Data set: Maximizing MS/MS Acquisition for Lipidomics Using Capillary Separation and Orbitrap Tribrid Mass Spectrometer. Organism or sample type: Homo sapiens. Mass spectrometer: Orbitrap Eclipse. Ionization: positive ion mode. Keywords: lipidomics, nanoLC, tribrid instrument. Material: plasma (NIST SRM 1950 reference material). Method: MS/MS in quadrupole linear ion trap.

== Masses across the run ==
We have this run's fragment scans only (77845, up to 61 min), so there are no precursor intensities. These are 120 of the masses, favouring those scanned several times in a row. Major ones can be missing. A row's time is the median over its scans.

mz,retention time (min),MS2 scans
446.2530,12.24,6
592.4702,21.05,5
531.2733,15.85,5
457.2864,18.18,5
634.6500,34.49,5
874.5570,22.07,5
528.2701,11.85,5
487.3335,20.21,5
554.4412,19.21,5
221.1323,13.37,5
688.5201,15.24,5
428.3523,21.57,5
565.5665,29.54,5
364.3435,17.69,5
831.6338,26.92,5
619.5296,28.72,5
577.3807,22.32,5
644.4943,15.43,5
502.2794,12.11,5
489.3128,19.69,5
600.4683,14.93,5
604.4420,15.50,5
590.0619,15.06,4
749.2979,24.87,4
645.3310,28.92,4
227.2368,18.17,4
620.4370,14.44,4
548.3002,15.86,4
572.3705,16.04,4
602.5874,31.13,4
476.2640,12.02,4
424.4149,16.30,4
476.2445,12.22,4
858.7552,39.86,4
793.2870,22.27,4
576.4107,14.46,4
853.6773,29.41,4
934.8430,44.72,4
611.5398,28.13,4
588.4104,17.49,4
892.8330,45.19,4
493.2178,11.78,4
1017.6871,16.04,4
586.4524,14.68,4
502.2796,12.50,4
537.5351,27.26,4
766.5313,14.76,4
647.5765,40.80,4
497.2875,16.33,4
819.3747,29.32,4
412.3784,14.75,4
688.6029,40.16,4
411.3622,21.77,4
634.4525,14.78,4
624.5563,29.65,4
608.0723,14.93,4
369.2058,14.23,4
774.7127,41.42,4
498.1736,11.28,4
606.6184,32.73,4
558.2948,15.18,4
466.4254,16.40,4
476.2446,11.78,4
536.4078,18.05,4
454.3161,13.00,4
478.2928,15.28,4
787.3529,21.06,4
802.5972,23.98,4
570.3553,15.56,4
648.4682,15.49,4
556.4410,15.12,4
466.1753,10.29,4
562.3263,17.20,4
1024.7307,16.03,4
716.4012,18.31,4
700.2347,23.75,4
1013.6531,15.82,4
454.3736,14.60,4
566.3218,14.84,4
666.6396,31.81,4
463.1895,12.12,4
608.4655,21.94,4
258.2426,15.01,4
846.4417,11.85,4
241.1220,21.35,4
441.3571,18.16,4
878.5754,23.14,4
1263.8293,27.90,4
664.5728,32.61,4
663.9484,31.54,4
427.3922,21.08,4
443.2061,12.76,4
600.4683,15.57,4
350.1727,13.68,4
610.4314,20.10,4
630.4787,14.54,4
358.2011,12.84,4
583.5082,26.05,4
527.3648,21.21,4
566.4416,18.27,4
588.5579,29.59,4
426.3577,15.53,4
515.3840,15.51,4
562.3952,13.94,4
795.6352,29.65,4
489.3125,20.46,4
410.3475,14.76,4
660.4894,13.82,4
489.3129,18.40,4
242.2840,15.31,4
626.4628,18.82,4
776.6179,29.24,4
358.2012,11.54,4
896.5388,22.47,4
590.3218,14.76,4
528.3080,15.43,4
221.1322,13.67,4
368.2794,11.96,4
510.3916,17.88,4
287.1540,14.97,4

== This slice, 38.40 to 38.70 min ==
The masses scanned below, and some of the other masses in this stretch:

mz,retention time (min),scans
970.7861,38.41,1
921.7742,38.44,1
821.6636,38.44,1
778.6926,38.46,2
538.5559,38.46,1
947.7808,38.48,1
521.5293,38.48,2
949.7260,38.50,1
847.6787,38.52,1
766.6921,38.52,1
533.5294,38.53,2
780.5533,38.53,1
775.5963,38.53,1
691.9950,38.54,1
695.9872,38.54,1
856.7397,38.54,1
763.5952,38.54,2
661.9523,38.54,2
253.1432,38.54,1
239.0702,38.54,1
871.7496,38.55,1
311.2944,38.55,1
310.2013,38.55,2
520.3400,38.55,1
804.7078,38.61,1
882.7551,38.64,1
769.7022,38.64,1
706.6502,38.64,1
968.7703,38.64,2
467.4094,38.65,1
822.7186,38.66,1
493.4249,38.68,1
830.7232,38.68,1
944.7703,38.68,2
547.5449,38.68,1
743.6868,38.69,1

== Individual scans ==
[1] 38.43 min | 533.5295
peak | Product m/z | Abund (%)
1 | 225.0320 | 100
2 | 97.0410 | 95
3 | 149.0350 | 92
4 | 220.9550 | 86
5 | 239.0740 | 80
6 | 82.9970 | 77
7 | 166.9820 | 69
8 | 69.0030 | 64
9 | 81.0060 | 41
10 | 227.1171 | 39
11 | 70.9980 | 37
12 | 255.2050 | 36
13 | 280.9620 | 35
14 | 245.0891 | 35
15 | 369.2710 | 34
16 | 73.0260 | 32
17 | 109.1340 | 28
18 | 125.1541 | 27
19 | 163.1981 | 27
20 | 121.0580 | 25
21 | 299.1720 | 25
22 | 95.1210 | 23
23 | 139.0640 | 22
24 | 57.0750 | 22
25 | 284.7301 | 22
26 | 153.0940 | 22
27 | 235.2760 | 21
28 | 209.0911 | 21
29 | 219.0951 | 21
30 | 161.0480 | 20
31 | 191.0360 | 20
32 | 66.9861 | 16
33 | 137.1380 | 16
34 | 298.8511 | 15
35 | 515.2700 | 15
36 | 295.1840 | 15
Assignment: Ion formula probably C36H69O2+. Some main peaks are unassigned, so the spectrum may be mixed.

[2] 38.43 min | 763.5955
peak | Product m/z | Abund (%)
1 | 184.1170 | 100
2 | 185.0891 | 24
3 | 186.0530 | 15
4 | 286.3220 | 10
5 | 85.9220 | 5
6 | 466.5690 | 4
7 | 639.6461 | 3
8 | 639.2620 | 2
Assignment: Ion formula probably C41H84N2O8P+. Some main peaks are unassigned, so the spectrum may be mixed.

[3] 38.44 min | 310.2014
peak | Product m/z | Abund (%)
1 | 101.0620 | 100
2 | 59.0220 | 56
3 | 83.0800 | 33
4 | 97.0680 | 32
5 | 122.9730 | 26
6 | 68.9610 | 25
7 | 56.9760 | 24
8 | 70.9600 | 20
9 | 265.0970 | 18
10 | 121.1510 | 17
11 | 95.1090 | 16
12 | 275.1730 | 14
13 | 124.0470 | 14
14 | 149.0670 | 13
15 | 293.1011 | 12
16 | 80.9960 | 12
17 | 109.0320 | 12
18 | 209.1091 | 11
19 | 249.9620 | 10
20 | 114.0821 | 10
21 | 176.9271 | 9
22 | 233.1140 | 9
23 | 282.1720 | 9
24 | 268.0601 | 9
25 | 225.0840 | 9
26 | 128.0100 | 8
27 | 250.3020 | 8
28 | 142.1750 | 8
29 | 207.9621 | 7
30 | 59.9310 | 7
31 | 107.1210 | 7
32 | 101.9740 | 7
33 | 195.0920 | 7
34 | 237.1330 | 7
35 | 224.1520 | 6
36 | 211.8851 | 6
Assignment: Ion formula probably C17H28NO4+. Some main peaks are unassigned, so the spectrum may be mixed.

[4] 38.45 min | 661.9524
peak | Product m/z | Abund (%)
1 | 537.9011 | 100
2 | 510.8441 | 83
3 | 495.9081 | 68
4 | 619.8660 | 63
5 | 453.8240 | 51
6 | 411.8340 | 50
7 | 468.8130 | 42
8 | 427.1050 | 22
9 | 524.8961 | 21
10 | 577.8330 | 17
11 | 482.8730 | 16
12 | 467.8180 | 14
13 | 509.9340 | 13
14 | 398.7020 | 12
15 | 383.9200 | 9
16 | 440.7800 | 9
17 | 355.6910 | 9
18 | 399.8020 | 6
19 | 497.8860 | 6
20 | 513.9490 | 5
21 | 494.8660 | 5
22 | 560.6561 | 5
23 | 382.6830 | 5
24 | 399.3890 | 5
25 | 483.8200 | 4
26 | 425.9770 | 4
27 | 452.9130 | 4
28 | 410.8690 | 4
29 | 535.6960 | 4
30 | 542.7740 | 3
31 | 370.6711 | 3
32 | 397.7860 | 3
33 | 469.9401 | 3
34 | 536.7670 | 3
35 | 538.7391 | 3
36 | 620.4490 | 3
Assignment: Reads as inorganic or metal-containing ion.

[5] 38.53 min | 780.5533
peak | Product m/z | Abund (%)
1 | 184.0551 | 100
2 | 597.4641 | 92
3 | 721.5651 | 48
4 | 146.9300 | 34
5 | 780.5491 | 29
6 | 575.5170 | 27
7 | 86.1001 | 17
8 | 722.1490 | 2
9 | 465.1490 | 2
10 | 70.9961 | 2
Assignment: Ion formula probably C42H80NNaO8P+. A better scan would help confirm this.

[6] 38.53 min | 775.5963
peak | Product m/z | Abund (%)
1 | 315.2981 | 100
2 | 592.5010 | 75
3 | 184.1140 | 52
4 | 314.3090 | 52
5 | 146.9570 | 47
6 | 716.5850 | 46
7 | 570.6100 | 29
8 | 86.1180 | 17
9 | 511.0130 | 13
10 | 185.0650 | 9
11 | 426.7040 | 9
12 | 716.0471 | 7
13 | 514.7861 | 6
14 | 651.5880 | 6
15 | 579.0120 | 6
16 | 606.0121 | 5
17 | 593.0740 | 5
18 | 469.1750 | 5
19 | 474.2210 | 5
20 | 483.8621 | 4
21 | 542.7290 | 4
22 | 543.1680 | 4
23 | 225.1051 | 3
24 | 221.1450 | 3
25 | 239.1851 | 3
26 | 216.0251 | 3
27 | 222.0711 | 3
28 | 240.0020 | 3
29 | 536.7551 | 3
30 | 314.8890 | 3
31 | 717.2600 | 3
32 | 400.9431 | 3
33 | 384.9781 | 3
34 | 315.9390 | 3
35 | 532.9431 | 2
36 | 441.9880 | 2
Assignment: Ion formula probably C42H84N2O8P+.

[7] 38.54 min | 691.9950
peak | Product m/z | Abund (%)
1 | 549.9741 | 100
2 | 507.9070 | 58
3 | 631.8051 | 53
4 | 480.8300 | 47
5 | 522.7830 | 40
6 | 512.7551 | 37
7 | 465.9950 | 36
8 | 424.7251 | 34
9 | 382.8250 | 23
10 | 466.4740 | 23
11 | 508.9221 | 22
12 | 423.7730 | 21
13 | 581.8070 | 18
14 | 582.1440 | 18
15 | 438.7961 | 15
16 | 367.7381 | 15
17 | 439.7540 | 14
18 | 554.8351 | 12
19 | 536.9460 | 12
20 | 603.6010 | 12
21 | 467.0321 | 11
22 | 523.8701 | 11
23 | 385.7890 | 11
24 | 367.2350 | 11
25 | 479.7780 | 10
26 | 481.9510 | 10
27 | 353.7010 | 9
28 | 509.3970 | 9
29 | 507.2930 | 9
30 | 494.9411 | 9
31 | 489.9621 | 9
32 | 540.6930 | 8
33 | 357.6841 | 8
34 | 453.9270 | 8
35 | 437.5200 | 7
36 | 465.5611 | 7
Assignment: Reads as inorganic or metal-containing ion.

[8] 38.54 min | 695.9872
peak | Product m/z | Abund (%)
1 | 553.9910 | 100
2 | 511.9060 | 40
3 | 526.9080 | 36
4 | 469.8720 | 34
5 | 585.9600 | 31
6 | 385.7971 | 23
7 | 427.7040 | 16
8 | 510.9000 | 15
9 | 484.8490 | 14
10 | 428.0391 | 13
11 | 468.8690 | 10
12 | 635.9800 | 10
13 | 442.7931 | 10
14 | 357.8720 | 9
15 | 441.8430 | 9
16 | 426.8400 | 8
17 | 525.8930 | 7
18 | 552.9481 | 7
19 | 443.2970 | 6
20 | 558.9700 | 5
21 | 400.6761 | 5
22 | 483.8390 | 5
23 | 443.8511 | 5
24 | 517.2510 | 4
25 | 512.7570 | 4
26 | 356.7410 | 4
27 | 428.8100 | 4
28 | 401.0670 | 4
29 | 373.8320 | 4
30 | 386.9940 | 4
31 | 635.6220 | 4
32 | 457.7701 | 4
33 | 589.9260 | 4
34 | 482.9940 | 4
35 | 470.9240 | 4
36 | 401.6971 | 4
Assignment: Reads as inorganic or metal-containing ion.

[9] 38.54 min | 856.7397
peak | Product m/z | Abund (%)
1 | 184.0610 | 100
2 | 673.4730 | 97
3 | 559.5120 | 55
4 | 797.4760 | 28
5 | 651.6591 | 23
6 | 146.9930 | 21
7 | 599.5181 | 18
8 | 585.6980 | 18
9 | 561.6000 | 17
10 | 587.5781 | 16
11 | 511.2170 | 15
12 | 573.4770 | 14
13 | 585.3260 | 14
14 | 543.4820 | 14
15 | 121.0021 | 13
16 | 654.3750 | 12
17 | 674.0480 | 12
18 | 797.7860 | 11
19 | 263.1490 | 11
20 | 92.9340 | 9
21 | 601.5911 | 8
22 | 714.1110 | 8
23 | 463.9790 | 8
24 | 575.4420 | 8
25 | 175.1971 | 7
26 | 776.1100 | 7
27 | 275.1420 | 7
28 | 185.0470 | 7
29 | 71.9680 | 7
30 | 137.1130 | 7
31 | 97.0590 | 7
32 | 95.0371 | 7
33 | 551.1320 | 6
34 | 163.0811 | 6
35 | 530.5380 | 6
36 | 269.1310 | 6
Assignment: Ion formula probably C54H98NO6+.

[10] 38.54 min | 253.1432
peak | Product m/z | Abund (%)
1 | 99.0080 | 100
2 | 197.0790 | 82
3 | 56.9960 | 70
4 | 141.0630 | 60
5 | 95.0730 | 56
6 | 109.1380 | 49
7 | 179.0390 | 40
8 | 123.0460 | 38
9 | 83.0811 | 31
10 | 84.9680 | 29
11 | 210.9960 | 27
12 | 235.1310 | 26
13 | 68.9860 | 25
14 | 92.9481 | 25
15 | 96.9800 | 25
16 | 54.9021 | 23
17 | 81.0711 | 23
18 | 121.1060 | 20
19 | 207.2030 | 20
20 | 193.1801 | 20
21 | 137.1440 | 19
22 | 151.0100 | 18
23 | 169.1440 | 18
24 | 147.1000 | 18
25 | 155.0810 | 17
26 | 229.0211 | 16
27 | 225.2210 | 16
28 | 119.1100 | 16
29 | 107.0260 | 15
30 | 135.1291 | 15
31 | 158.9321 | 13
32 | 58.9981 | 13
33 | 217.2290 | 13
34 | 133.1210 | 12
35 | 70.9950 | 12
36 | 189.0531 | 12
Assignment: Neutral losses: H2O to 235.1310, C4H8 to 197.0790. Formula: undetermined. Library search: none.

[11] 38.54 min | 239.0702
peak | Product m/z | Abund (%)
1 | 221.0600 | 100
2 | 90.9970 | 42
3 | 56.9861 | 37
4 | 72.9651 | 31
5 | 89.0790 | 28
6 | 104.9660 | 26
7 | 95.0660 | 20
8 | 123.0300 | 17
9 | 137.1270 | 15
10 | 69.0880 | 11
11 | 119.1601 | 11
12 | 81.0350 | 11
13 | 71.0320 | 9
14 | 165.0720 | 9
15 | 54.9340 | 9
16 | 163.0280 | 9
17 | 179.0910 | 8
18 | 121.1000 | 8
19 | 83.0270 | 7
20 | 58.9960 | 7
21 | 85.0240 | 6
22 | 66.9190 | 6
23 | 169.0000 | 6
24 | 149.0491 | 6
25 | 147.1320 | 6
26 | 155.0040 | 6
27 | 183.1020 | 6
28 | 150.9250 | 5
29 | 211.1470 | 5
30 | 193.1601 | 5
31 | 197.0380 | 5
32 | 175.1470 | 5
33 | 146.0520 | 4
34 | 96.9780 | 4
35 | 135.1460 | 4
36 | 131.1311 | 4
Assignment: Ion formula probably C15H11O3+.

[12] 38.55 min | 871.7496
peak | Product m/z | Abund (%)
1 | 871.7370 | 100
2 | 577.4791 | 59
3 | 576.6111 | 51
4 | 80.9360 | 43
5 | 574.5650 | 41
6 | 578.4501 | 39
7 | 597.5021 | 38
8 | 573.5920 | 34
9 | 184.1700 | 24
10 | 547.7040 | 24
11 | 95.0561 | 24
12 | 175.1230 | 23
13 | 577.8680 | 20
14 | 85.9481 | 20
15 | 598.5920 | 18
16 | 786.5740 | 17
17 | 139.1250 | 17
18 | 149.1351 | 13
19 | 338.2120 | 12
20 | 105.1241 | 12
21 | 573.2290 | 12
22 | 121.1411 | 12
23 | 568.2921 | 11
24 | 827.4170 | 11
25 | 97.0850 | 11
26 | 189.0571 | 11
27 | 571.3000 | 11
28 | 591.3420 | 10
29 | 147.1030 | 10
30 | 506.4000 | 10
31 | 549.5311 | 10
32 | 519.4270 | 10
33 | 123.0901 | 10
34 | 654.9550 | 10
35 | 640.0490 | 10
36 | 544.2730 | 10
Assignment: Ion formula probably C54H99N2O6+. This ion alone may not settle the call.

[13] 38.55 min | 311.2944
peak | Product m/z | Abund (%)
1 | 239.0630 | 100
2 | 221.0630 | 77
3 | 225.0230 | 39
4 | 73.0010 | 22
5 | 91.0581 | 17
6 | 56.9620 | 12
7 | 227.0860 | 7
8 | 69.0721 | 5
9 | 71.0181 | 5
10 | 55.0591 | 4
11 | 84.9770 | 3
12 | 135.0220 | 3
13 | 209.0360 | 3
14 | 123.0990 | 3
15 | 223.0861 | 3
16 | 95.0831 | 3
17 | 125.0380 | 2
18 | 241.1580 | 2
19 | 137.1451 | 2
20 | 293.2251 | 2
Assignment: Ion formula probably C20H39O2+. Some main peaks are unassigned, so the spectrum may be mixed.

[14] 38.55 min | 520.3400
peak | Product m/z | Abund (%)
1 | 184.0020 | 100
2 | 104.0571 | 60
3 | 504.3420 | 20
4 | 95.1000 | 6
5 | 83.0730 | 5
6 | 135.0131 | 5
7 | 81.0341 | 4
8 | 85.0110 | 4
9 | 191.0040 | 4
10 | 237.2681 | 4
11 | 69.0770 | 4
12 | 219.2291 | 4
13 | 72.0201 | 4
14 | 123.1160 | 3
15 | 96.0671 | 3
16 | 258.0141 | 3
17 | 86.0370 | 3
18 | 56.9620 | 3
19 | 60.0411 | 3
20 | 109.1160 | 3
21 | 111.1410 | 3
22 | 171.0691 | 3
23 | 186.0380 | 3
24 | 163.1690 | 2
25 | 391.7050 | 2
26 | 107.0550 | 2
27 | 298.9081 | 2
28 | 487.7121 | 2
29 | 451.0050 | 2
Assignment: The ion is C26H51NO7P+. A better scan would help confirm this.

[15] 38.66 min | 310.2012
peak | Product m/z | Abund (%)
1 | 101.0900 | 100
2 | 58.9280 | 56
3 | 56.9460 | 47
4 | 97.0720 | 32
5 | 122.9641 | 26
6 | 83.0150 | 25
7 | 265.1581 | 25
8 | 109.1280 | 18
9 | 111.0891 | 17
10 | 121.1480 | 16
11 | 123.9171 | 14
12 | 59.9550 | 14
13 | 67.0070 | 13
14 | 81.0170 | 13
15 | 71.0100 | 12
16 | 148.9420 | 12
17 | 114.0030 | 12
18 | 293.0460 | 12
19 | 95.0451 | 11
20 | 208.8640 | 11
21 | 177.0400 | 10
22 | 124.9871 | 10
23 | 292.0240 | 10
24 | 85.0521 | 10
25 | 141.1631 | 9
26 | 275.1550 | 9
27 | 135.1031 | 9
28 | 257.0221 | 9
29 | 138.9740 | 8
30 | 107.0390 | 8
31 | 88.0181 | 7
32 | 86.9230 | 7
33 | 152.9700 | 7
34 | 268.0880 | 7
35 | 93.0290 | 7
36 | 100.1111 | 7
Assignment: Ion formula probably C17H28NO4+. Some main peaks are unassigned, so the spectrum may be mixed.

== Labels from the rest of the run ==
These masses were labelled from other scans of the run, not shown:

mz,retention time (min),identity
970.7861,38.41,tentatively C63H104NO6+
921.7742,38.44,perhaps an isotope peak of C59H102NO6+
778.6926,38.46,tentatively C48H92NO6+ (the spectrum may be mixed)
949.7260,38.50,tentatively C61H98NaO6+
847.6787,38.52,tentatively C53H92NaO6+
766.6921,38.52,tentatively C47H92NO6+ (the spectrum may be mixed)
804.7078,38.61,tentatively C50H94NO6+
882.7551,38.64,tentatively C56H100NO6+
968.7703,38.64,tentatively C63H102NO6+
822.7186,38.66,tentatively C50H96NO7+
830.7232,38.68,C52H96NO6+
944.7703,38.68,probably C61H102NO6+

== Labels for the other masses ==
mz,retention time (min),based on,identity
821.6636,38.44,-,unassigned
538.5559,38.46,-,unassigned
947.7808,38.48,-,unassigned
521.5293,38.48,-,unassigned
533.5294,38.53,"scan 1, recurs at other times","tentatively C36H69O2+ (the spectrum may be mixed) (perhaps background, or a peak's tail)"
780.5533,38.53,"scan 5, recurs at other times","tentatively C42H80NNaO8P+ (perhaps background, or a peak's tail)"
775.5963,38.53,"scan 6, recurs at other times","tentatively C42H84N2O8P+ (perhaps background, or a peak's tail)"
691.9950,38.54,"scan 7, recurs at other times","probably an inorganic or metal-containing ion (perhaps background, or a peak's tail)"
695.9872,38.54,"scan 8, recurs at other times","probably an inorganic or metal-containing ion (perhaps background, or a peak's tail)"
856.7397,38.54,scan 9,tentatively C54H98NO6+
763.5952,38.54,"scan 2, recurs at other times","tentatively C41H84N2O8P+ (the spectrum may be mixed) (perhaps background, or a peak's tail)"
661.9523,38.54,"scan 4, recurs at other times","probably an inorganic or metal-containing ion (perhaps background, or a peak's tail)"
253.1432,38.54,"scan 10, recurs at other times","unassigned (perhaps background, or a peak's tail)"
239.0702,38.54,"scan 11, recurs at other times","tentatively C15H11O3+ (perhaps background, or a peak's tail)"
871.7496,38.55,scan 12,tentatively C54H99N2O6+
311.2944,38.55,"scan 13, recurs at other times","tentatively C20H39O2+ (the spectrum may be mixed) (perhaps background, or a peak's tail)"
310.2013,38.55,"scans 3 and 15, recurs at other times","tentatively C17H28NO4+ (the spectrum may be mixed) (perhaps background, or a peak's tail)"
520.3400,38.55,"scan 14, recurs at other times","probably C26H51NO7P+ (perhaps background, or a peak's tail)"
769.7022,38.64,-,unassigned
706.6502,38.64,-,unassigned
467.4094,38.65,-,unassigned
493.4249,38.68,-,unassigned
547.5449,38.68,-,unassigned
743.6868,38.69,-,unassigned